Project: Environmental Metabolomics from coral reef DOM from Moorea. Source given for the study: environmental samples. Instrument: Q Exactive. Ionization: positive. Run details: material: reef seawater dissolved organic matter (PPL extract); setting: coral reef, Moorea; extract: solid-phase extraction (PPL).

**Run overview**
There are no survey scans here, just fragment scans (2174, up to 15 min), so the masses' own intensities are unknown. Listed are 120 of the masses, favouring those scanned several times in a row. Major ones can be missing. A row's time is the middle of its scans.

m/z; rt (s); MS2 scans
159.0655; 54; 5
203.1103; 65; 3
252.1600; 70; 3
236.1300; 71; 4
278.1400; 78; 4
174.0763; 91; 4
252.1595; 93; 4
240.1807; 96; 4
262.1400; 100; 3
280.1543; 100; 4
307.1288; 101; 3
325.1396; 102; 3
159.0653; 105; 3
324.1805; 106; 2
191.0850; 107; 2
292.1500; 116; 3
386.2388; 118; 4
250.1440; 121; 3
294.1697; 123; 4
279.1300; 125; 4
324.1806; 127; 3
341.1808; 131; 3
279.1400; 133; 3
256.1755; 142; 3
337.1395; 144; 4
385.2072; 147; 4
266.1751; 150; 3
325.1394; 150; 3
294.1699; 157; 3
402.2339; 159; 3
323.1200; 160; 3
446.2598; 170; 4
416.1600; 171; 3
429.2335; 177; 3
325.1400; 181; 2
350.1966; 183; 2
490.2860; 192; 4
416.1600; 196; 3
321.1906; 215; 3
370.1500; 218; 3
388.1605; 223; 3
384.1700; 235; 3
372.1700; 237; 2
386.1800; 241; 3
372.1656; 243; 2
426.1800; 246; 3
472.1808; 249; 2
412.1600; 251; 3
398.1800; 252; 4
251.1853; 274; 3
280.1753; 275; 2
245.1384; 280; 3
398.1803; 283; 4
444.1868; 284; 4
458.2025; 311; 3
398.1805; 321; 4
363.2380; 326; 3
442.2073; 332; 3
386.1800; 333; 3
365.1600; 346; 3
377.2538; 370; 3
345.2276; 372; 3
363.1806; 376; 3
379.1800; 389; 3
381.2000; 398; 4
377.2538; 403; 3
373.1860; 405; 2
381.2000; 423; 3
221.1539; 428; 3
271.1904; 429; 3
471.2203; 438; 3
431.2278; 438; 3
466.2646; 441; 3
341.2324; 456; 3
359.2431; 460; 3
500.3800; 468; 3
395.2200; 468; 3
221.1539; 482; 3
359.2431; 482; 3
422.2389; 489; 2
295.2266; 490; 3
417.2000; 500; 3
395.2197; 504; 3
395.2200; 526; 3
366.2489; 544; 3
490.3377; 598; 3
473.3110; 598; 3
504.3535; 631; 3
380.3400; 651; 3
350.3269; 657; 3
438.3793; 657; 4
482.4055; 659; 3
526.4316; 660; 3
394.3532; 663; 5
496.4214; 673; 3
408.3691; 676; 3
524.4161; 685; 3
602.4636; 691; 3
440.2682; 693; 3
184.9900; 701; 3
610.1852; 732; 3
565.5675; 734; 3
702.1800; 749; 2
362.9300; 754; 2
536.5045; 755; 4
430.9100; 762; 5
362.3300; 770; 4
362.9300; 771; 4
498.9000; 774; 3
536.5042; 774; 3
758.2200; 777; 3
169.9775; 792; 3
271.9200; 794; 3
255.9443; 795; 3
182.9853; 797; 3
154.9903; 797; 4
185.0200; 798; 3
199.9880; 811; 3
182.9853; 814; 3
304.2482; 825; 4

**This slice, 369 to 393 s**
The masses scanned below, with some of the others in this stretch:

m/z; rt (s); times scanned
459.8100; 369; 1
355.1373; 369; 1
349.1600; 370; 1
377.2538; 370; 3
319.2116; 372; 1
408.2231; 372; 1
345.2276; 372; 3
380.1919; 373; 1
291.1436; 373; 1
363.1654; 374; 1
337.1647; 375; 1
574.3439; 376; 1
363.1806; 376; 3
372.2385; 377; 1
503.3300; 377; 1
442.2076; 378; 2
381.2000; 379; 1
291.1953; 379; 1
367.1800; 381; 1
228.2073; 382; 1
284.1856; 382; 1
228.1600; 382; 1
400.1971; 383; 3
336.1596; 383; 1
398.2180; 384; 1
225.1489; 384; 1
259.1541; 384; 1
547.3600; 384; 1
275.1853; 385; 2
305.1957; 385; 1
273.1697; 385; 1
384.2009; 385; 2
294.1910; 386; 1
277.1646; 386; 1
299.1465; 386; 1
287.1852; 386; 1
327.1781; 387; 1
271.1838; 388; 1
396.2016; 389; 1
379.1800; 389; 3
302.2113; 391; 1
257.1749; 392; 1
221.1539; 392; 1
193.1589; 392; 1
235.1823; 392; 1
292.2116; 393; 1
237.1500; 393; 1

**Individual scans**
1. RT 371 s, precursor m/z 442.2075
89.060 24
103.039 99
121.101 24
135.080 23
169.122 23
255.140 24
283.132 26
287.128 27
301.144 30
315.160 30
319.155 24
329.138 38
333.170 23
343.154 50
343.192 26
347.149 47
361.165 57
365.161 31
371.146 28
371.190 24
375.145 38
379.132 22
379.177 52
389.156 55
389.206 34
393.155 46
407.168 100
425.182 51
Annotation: Composition C21H32NO9+; not identified further.
Annotated peaks:
- 89.060: C4H9O2+
- 103.039: C4H7O3+
- 121.101: C9H13+
- 135.080: C9H11O+
- 169.122: C10H17O2+
- 283.132: C18H19O3+
- 301.144: C18H21O4+
- 315.160: C19H23O4+
- 319.155: C18H23O5+
- 329.138: C19H21O5+
- 333.170: C19H25O5+
- 343.154: C20H23O5+
- 347.149: C19H23O6+
- 361.165: C20H25O6+
- 365.161: C19H25O7+
- 375.145: C20H23O7+
- 389.206: C18H31NO8+•
- 393.155: C20H25O8+
- 425.182: C21H29O9+

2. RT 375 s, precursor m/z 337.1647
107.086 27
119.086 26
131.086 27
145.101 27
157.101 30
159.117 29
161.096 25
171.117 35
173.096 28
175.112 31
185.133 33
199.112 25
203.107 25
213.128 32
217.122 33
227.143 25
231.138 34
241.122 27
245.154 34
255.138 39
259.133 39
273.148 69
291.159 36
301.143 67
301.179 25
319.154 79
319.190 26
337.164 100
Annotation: Composition C18H25O6+; not identified further.
Annotated peaks:
- 107.086: C8H11+
- 119.086: C9H11+
- 131.086: C10H11+
- 145.101: C11H13+
- 157.101: C12H13+
- 159.117: C12H15+
- 161.096: C11H13O+
- 171.117: C13H15+
- 173.096: C12H13O+
- 175.112: C12H15O+
- 185.133: C14H17+
- 199.112: C14H15O+
- 203.107: C13H15O2+
- 213.128: C15H17O+
- 217.122: C14H17O2+
- 227.143: C16H19O+
- 231.138: C15H19O2+
- 241.122: C16H17O2+
- 245.154: C16H21O2+
- 255.138: C17H19O2+
- 259.133: C16H19O3+
- 273.148: C17H21O3+
- 291.159: C17H23O4+
- 301.143: C18H21O4+
- 319.154: C18H23O5+
- 337.164: precursor

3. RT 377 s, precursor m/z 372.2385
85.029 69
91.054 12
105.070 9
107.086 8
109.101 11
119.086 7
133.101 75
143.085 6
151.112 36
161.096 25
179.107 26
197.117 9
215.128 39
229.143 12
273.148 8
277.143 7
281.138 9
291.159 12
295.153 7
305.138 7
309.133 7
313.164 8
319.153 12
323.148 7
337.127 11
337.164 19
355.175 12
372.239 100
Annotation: Lipid: CAR 12:2;O2 (C19H33NO6, [M+H]+).
Annotated peaks:
- 85.029: C4H5O2+
- 91.054: C7H7+
- 105.070: C8H9+
- 107.086: C8H11+
- 109.101: C8H13+
- 119.086: C9H11+
- 133.101: C10H13+
- 143.085: C11H11+
- 151.112: C10H15O+
- 161.096: C11H13O+
- 179.107: C11H15O2+
- 197.117: C11H17O3+
- 215.128: C11H19O4+
- 229.143: C12H21O4+
- 273.148: C17H21O3+
- 277.143: C16H21O4+
- 291.159: C17H23O4+
- 295.153: C16H23O5+
- 313.164: C16H25O6+
- 372.239: precursor

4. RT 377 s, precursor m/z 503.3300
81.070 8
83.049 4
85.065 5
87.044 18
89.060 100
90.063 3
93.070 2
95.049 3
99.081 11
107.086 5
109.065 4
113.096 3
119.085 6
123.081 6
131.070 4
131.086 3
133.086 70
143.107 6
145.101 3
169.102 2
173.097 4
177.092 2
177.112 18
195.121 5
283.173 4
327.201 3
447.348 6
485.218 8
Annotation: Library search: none. No confident formula. Small ions: 143.107 C8H15O2+, 133.086 C6H13O3+, 123.081 C8H11O+, 119.085 C9H11+, 99.081 C6H11O+, 89.060 C4H9O2+, 87.044 C4H7O2+, 81.070 C6H9+. Possible markers: 133.086 (polyethylene glycol unit), 89.060 (polyethylene glycol unit).

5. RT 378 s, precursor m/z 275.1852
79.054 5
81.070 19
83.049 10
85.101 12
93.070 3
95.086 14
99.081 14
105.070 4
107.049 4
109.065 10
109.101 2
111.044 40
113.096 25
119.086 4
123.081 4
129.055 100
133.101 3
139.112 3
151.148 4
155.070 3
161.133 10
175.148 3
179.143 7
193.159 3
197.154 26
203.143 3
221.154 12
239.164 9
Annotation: Likely formula C14H26O5 ([M+H]+, ion C14H27O5+).
Annotated peaks:
- 79.054: C6H7+
- 81.070: C6H9+
- 83.049: C5H7O+
- 85.101: C6H13+
- 95.086: C7H11+
- 99.081: C6H11O+
- 107.049: C7H7O+
- 109.065: C7H9O+
- 111.044: C6H7O2+
- 113.096: C7H13O+
- 119.086: C9H11+
- 129.055: C6H9O3+
- 161.133: C12H17+
- 179.143: C12H19O+
- 197.154: C12H21O2+
- 221.154: C14H21O2+
- 239.164: C14H23O3+

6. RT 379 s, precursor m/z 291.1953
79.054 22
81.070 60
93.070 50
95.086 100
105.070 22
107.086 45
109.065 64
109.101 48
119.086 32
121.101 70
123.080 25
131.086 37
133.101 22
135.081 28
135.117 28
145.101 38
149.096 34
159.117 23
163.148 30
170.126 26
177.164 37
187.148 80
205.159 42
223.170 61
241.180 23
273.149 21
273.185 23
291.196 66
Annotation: Composition C18H27O3+; not identified further.
Annotated peaks:
- 79.054: C6H7+
- 81.070: C6H9+
- 93.070: C7H9+
- 95.086: C7H11+
- 105.070: C8H9+
- 107.086: C8H11+
- 109.065: C7H9O+
- 109.101: C8H13+
- 119.086: C9H11+
- 121.101: C9H13+
- 123.080: C8H11O+
- 131.086: C10H11+
- 133.101: C10H13+
- 135.081: C9H11O+
- 135.117: C10H15+
- 145.101: C11H13+
- 149.096: C10H13O+
- 159.117: C12H15+
- 163.148: C12H19+
- 177.164: C13H21+
- 187.148: C14H19+
- 205.159: C14H21O+
- 223.170: C14H23O2+
- 241.180: C14H25O3+
- 273.185: C18H25O2+
- 291.196: precursor

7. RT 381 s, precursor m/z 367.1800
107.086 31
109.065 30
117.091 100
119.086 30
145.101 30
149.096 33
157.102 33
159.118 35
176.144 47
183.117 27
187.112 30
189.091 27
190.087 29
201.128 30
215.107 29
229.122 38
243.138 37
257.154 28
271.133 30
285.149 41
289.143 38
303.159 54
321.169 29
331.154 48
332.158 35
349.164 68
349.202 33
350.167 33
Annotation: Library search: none. No confident formula. Small ions: 157.102 C12H13+, 149.096 C10H13O+, 145.101 C11H13+, 119.086 C9H11+, 117.091 C6H13O2+, 109.065 C7H9O+, 107.086 C8H11+.

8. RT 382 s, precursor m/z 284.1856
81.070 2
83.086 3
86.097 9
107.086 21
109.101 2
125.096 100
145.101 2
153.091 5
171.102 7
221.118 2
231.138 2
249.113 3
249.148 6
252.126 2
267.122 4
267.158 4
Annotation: Composition C15H26NO4+; not identified further.
Annotated peaks:
- 86.097: C5H12N+
- 107.086: C8H11+
- 125.096: C8H13O+
- 153.091: C9H13O2+
- 171.102: C9H15O3+
- 249.148: C15H21O3+

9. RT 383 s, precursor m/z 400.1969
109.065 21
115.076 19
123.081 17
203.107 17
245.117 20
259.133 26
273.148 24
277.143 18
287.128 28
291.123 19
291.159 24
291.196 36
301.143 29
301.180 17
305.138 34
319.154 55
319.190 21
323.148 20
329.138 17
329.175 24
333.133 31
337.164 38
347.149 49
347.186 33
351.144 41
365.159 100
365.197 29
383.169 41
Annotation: Likely formula C19H26O8 ([M+NH4]+, ion C19H30NO8+).
Annotated peaks:
- 109.065: C7H9O+
- 115.076: C6H11O2+
- 123.081: C8H11O+
- 203.107: C13H15O2+
- 259.133: C16H19O3+
- 273.148: C17H21O3+
- 277.143: C16H21O4+
- 287.128: C17H19O4+
- 291.123: C16H19O5+
- 291.159: C17H23O4+
- 291.196: C18H27O3+
- 301.143: C18H21O4+
- 305.138: C17H21O5+
- 319.154: C18H23O5+
- 323.148: C17H23O6+
- 329.138: C19H21O5+
- 333.133: C18H21O6+
- 337.164: C18H25O6+
- 347.149: C19H23O6+
- 351.144: C18H23O7+
- 365.159: C19H25O7+

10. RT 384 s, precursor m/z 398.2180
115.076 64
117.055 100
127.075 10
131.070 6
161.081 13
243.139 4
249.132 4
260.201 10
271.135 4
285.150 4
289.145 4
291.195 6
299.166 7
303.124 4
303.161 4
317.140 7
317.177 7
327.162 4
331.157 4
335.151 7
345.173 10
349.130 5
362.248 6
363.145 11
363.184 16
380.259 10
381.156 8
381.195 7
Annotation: Likely formula C20H28O7 ([M+NH4]+, ion C20H32NO7+).
Annotated peaks:
- 115.076: C6H11O2+
- 117.055: C5H9O3+
- 127.075: C7H11O2+
- 131.070: C6H11O3+
- 161.081: C7H13O4+
- 260.201: C17H26NO+
- 291.195: C18H27O3+

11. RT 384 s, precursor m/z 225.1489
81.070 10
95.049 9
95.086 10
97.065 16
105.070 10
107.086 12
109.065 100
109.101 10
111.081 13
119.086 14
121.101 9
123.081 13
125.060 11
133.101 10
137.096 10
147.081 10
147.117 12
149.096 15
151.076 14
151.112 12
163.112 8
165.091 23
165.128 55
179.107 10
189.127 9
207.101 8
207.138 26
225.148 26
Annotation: Likely formula C13H20O3 ([M+H]+, ion C13H21O3+).
Annotated peaks:
- 81.070: C6H9+
- 95.049: C6H7O+
- 95.086: C7H11+
- 97.065: C6H9O+
- 105.070: C8H9+
- 107.086: C8H11+
- 109.065: C7H9O+
- 109.101: C8H13+
- 111.081: C7H11O+
- 119.086: C9H11+
- 121.101: C9H13+
- 123.081: C8H11O+
- 125.060: C7H9O2+
- 133.101: C10H13+
- 137.096: C9H13O+
- 147.081: C10H11O+
- 147.117: C11H15+
- 149.096: C10H13O+
- 151.076: C9H11O2+
- 151.112: C10H15O+
- 163.112: C11H15O+
- 165.091: C10H13O2+
- 165.128: C11H17O+
- 179.107: C11H15O2+
- 189.127: C13H17O+
- 207.138: C13H19O2+
- 225.148: precursor

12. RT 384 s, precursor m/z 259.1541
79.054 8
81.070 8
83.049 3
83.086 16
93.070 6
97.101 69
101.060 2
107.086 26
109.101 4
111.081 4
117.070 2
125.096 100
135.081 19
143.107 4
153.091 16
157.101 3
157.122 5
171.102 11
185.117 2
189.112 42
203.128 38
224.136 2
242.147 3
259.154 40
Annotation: Composition C13H23O5+; not identified further. Possibly formed in the source.
Annotated peaks:
- 79.054: C6H7+
- 81.070: C6H9+
- 83.086: C6H11+
- 93.070: C7H9+
- 97.101: C7H13+
- 107.086: C8H11+
- 111.081: C7H11O+
- 125.096: C8H13O+
- 135.081: C9H11O+
- 143.107: C8H15O2+
- 153.091: C9H13O2+
- 157.122: C9H17O2+
- 171.102: C9H15O3+
- 189.112: C9H17O4+
- 203.128: C10H19O4+
- 259.154: precursor

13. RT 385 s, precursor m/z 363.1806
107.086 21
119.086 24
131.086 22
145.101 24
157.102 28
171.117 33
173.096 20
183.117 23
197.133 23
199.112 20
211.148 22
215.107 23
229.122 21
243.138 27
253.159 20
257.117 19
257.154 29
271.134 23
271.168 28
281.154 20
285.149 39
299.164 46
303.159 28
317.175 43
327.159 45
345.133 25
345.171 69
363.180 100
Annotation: Composition C20H27O6+; not identified further.
Annotated peaks:
- 107.086: C8H11+
- 119.086: C9H11+
- 131.086: C10H11+
- 145.101: C11H13+
- 157.102: C12H13+
- 171.117: C13H15+
- 173.096: C12H13O+
- 183.117: C14H15+
- 197.133: C15H17+
- 199.112: C14H15O+
- 211.148: C16H19+
- 215.107: C14H15O2+
- 229.122: C15H17O2+
- 243.138: C16H19O2+
- 253.159: C18H21O+
- 257.117: C16H17O3+
- 257.154: C17H21O2+
- 271.134: C17H19O3+
- 281.154: C19H21O2+
- 285.149: C18H21O3+
- 299.164: C19H23O3+
- 303.159: C18H23O4+
- 317.175: C19H25O4+
- 327.159: C20H23O4+
- 345.171: C20H25O5+
- 363.180: precursor

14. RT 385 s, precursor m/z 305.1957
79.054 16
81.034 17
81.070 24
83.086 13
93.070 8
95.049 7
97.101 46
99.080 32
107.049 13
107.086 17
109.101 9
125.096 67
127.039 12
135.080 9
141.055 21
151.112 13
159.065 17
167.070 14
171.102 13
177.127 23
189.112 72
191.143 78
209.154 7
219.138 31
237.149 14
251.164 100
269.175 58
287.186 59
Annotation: Likely formula C15H28O6 ([M+H]+, ion C15H29O6+).
Annotated peaks:
- 79.054: C6H7+
- 81.034: C5H5O+
- 81.070: C6H9+
- 83.086: C6H11+
- 93.070: C7H9+
- 95.049: C6H7O+
- 97.101: C7H13+
- 99.080: C6H11O+
- 107.049: C7H7O+
- 107.086: C8H11+
- 109.101: C8H13+
- 125.096: C8H13O+
- 127.039: C6H7O3+
- 135.080: C9H11O+
- 141.055: C7H9O3+
- 151.112: C10H15O+
- 159.065: C7H11O4+
- 167.070: C9H11O3+
- 171.102: C9H15O3+
- 177.127: C12H17O+
- 189.112: C9H17O4+
- 191.143: C13H19O+
- 209.154: C13H21O2+
- 219.138: C14H19O2+
- 237.149: C14H21O3+
- 251.164: C15H23O3+
- 269.175: C15H25O4+
- 287.186: C15H27O5+

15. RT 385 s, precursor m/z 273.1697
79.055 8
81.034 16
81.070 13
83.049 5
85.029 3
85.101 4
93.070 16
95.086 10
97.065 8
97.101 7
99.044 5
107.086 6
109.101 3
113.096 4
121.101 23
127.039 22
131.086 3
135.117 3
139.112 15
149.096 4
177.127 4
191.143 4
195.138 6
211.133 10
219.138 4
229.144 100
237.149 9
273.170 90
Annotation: Composition C14H25O5+; not identified further. This ion alone may not settle the call.
Annotated peaks:
- 79.055: C6H7+
- 81.034: C5H5O+
- 81.070: C6H9+
- 83.049: C5H7O+
- 93.070: C7H9+
- 95.086: C7H11+
- 97.065: C6H9O+
- 97.101: C7H13+
- 99.044: C5H7O2+
- 107.086: C8H11+
- 113.096: C7H13O+
- 121.101: C9H13+
- 127.039: C6H7O3+
- 139.112: C9H15O+
- 177.127: C12H17O+
- 195.138: C12H19O2+
- 211.133: C12H19O3+
- 229.144: C12H21O4+
- 237.149: C14H21O3+
- 273.170: precursor

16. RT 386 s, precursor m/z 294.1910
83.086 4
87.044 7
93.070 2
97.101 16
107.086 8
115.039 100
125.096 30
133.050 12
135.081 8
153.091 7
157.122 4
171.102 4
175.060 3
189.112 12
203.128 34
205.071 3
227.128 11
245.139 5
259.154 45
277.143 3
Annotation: Likely formula C13H24O6 ([M+NH4]+, ion C13H28NO6+).
Structure candidates for C13H24O6 [M+NH4]+, most likely first:
- 9-O-(2,3-dihydroxypropyl) 1-O-methyl nonanedioate, COC(=O)CCCCCCCC(=O)OCC(O)CO (in silico), p=9%
- COC(=O)CCCCCCCC(=O)OC(CO)CO (in silico), p=3%
- something else, p=88%
Annotated peaks:
- 87.044: C4H7O2+
- 97.101: C7H13+
- 107.086: C8H11+
- 115.039: C5H7O3+
- 125.096: C8H13O+
- 133.050: C5H9O4+
- 135.081: C9H11O+
- 153.091: C9H13O2+
- 189.112: C9H17O4+
- 203.128: C10H19O4+
- 227.128: C12H19O4+
- 245.139: C12H21O5+
- 259.154: C13H23O5+

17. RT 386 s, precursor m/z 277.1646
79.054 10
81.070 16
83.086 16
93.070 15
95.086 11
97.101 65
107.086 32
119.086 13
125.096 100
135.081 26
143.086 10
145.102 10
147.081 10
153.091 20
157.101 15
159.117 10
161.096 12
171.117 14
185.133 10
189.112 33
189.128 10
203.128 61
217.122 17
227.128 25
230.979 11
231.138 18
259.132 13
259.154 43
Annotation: Comes out with scan 16, and together they fit one molecule, C13H24O6, as [M+NH4]+ there and [M+H]+ here. That would make the ion C13H25O6+.
Structure candidates for C13H24O6 [M+H]+, most likely first:
- 9-O-(2,3-dihydroxypropyl) 1-O-methyl nonanedioate, COC(=O)CCCCCCCC(=O)OCC(O)CO (in silico), p=7%
- something else, p=93%
Annotated peaks:
- 79.054: C6H7+
- 81.070: C6H9+
- 83.086: C6H11+
- 93.070: C7H9+
- 95.086: C7H11+
- 97.101: C7H13+
- 107.086: C8H11+
- 119.086: C9H11+
- 125.096: C8H13O+
- 135.081: C9H11O+
- 143.086: C11H11+
- 145.102: C11H13+
- 147.081: C10H11O+
- 157.101: C12H13+
- 159.117: C12H15+
- 161.096: C11H13O+
- 189.112: C9H17O4+
- 203.128: C10H19O4+
- 227.128: C12H19O4+
- 259.154: C13H23O5+

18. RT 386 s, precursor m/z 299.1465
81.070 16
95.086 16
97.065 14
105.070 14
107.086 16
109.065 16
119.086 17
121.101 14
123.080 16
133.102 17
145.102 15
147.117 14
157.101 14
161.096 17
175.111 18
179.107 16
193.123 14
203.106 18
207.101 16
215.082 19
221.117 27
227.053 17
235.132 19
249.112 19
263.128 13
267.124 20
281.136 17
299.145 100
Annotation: Appears at about the same time as scan 16, and the two masses fit one molecule, C13H24O6, as [M+NH4]+ there and [M+Na]+ here. The ion is then C13H24NaO6+.
Annotated peaks:
- 81.070: C6H9+
- 95.086: C7H11+
- 97.065: C6H9O+
- 105.070: C8H9+
- 107.086: C8H11+
- 109.065: C7H9O+
- 119.086: C9H11+
- 121.101: C9H13+
- 123.080: C8H11O+
- 133.102: C10H13+
- 145.102: C11H13+
- 147.117: C11H15+
- 157.101: C12H13+
- 161.096: C11H13O+
- 175.111: C12H15O+
- 179.107: C11H15O2+
- 193.123: C12H17O2+
- 203.106: C13H15O2+
- 207.101: C12H15O3+
- 221.117: C13H17O3+
- 227.053: C8H12NaO6+
- 281.136: C13H22NaO5+
- 299.145: precursor

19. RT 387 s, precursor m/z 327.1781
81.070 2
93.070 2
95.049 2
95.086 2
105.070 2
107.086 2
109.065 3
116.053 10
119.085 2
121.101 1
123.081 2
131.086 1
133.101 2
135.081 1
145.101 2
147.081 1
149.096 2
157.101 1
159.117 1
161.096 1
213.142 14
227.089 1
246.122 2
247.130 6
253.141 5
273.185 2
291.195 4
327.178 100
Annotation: Appears at about the same time as scan 14, and the two masses fit one molecule, C15H28O6, as [M+H]+ there and [M+Na]+ here. The ion is then C15H28NaO6+.
Annotated peaks:
- 81.070: C6H9+
- 93.070: C7H9+
- 95.049: C6H7O+
- 95.086: C7H11+
- 105.070: C8H9+
- 107.086: C8H11+
- 109.065: C7H9O+
- 119.085: C9H11+
- 121.101: C9H13+
- 123.081: C8H11O+
- 131.086: C10H11+
- 133.101: C10H13+
- 135.081: C9H11O+
- 145.101: C11H13+
- 147.081: C10H11O+
- 149.096: C10H13O+
- 157.101: C12H13+
- 159.117: C12H15+
- 161.096: C11H13O+
- 227.089: C9H16NaO5+
- 253.141: C12H22NaO4+
- 327.178: precursor

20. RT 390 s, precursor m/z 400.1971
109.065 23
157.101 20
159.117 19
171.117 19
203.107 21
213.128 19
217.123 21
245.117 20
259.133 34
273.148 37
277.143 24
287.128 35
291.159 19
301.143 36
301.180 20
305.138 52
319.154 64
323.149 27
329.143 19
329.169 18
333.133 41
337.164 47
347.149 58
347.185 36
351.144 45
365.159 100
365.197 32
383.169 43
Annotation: Likely formula C19H26O8 ([M+NH4]+, ion C19H30NO8+).
Annotated peaks:
- 109.065: C7H9O+
- 157.101: C12H13+
- 159.117: C12H15+
- 171.117: C13H15+
- 203.107: C13H15O2+
- 213.128: C15H17O+
- 217.123: C14H17O2+
- 259.133: C16H19O3+
- 273.148: C17H21O3+
- 277.143: C16H21O4+
- 287.128: C17H19O4+
- 291.159: C17H23O4+
- 301.143: C18H21O4+
- 305.138: C17H21O5+
- 319.154: C18H23O5+
- 323.149: C17H23O6+
- 333.133: C18H21O6+
- 337.164: C18H25O6+
- 347.149: C19H23O6+
- 351.144: C18H23O7+
- 365.159: C19H25O7+
- 383.169: C19H27O8+

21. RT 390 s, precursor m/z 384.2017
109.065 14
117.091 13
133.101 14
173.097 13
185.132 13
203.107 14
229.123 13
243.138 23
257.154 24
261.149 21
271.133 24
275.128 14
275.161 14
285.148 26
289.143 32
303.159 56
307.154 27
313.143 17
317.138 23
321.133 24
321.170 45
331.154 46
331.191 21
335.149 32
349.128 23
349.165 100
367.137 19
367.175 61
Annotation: Likely formula C19H26O7 ([M+NH4]+, ion C19H30NO7+).
Annotated peaks:
- 109.065: C7H9O+
- 117.091: C6H13O2+
- 133.101: C10H13+
- 173.097: C12H13O+
- 185.132: C14H17+
- 203.107: C13H15O2+
- 243.138: C16H19O2+
- 257.154: C17H21O2+
- 261.149: C16H21O3+
- 271.133: C17H19O3+
- 275.128: C16H19O4+
- 285.148: C18H21O3+
- 289.143: C17H21O4+
- 303.159: C18H23O4+
- 307.154: C17H23O5+
- 313.143: C19H21O4+
- 317.138: C18H21O5+
- 321.133: C17H21O6+
- 321.170: C18H25O5+
- 331.154: C19H23O5+
- 335.149: C18H23O6+
- 349.165: C19H25O6+
- 367.175: C19H27O7+

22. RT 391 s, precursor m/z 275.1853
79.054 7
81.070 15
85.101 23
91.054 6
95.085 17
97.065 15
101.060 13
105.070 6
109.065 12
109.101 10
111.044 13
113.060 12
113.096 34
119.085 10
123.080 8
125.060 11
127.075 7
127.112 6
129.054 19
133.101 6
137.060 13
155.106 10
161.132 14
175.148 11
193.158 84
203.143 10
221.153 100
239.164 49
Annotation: Likely formula C14H26O5 ([M+H]+, ion C14H27O5+).
Annotated peaks:
- 79.054: C6H7+
- 81.070: C6H9+
- 85.101: C6H13+
- 91.054: C7H7+
- 95.085: C7H11+
- 97.065: C6H9O+
- 101.060: C5H9O2+
- 105.070: C8H9+
- 109.065: C7H9O+
- 109.101: C8H13+
- 111.044: C6H7O2+
- 113.060: C6H9O2+
- 113.096: C7H13O+
- 119.085: C9H11+
- 123.080: C8H11O+
- 125.060: C7H9O2+
- 127.075: C7H11O2+
- 127.112: C8H15O+
- 129.054: C6H9O3+
- 133.101: C10H13+
- 137.060: C8H9O2+
- 155.106: C9H15O2+
- 161.132: C12H17+
- 175.148: C13H19+
- 193.158: C13H21O+
- 203.143: C14H19O+
- 221.153: C14H21O2+
- 239.164: C14H23O3+

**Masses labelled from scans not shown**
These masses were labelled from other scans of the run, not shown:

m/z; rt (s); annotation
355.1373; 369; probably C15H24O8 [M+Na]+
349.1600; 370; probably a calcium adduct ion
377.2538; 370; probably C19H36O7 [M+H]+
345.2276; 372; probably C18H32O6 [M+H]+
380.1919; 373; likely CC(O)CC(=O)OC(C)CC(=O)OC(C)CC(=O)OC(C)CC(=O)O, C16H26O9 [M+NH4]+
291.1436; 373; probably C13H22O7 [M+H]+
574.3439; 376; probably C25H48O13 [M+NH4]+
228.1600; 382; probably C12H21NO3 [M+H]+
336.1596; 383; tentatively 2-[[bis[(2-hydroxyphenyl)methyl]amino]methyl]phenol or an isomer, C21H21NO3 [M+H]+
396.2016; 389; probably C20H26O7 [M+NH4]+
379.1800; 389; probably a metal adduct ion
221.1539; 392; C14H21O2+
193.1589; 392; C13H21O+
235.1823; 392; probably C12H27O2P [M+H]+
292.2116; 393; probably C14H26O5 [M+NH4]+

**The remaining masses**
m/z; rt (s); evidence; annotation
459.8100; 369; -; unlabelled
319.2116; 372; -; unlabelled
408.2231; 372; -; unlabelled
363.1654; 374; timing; probably [M+H]+ of the molecule that gives 380.1919 (C16H26O9)
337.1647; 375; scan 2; C18H25O6+
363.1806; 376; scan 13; C20H27O6+
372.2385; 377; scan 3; CAR 12:2;O2, C19H33NO6 [M+H]+
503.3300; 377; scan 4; unlabelled
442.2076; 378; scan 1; C21H32NO9+
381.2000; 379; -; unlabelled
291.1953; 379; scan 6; C18H27O3+
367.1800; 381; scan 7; unlabelled
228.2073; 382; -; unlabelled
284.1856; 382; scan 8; C15H26NO4+
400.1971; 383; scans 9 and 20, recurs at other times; probably C19H26O8 [M+NH4]+ (perhaps background, or a peak's tail)
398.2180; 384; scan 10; probably C20H28O7 [M+NH4]+
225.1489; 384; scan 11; probably C13H20O3 [M+H]+
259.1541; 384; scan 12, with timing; probably [M+H-H2O]+ of the molecule that gives 277.1646 (C13H24O6)
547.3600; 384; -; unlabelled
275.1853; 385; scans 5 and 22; probably C14H26O5 [M+H]+
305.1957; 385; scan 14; probably C15H28O6 [M+H]+
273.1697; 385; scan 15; probably C14H25O5+
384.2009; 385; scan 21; probably C19H26O7 [M+NH4]+
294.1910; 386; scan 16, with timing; probably [M+NH4]+ of the molecule that gives 277.1646 (C13H24O6)
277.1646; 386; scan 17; probably C13H24O6 [M+H]+
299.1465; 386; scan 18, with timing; probably [M+Na]+ of the molecule that gives 277.1646 (C13H24O6)
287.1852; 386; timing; probably [M+H-H2O]+ of the molecule that gives 305.1957 (C15H28O6)
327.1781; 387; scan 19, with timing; probably [M+Na]+ of the molecule that gives 305.1957 (C15H28O6)
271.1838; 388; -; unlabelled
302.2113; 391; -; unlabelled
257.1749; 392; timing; probably [M+H-H2O]+ of the molecule that gives 292.2116 (C14H26O5)
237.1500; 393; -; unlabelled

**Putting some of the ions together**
- At 373 s, 2 masses probably come from one molecule, likely CC(O)CC(=O)OC(C)CC(=O)OC(C)CC(=O)OC(C)CC(=O)O (C16H26O9): 380.1919 [M+NH4]+ and 363.1654 [M+H]+.
- At 385 s, 3 masses probably come from one molecule, C15H28O6: 305.1957 [M+H]+, 327.1781 [M+Na]+ and 287.1852 [M+H-H2O]+.
- At 386 s, 4 masses probably come from one molecule, C13H24O6: 277.1646 [M+H]+, 299.1465 [M+Na]+, 294.1910 [M+NH4]+ and 259.1541 [M+H-H2O]+.
- At 393 s, 2 masses probably come from one molecule, C14H26O5: 292.2116 [M+NH4]+ and 257.1749 [M+H-H2O]+.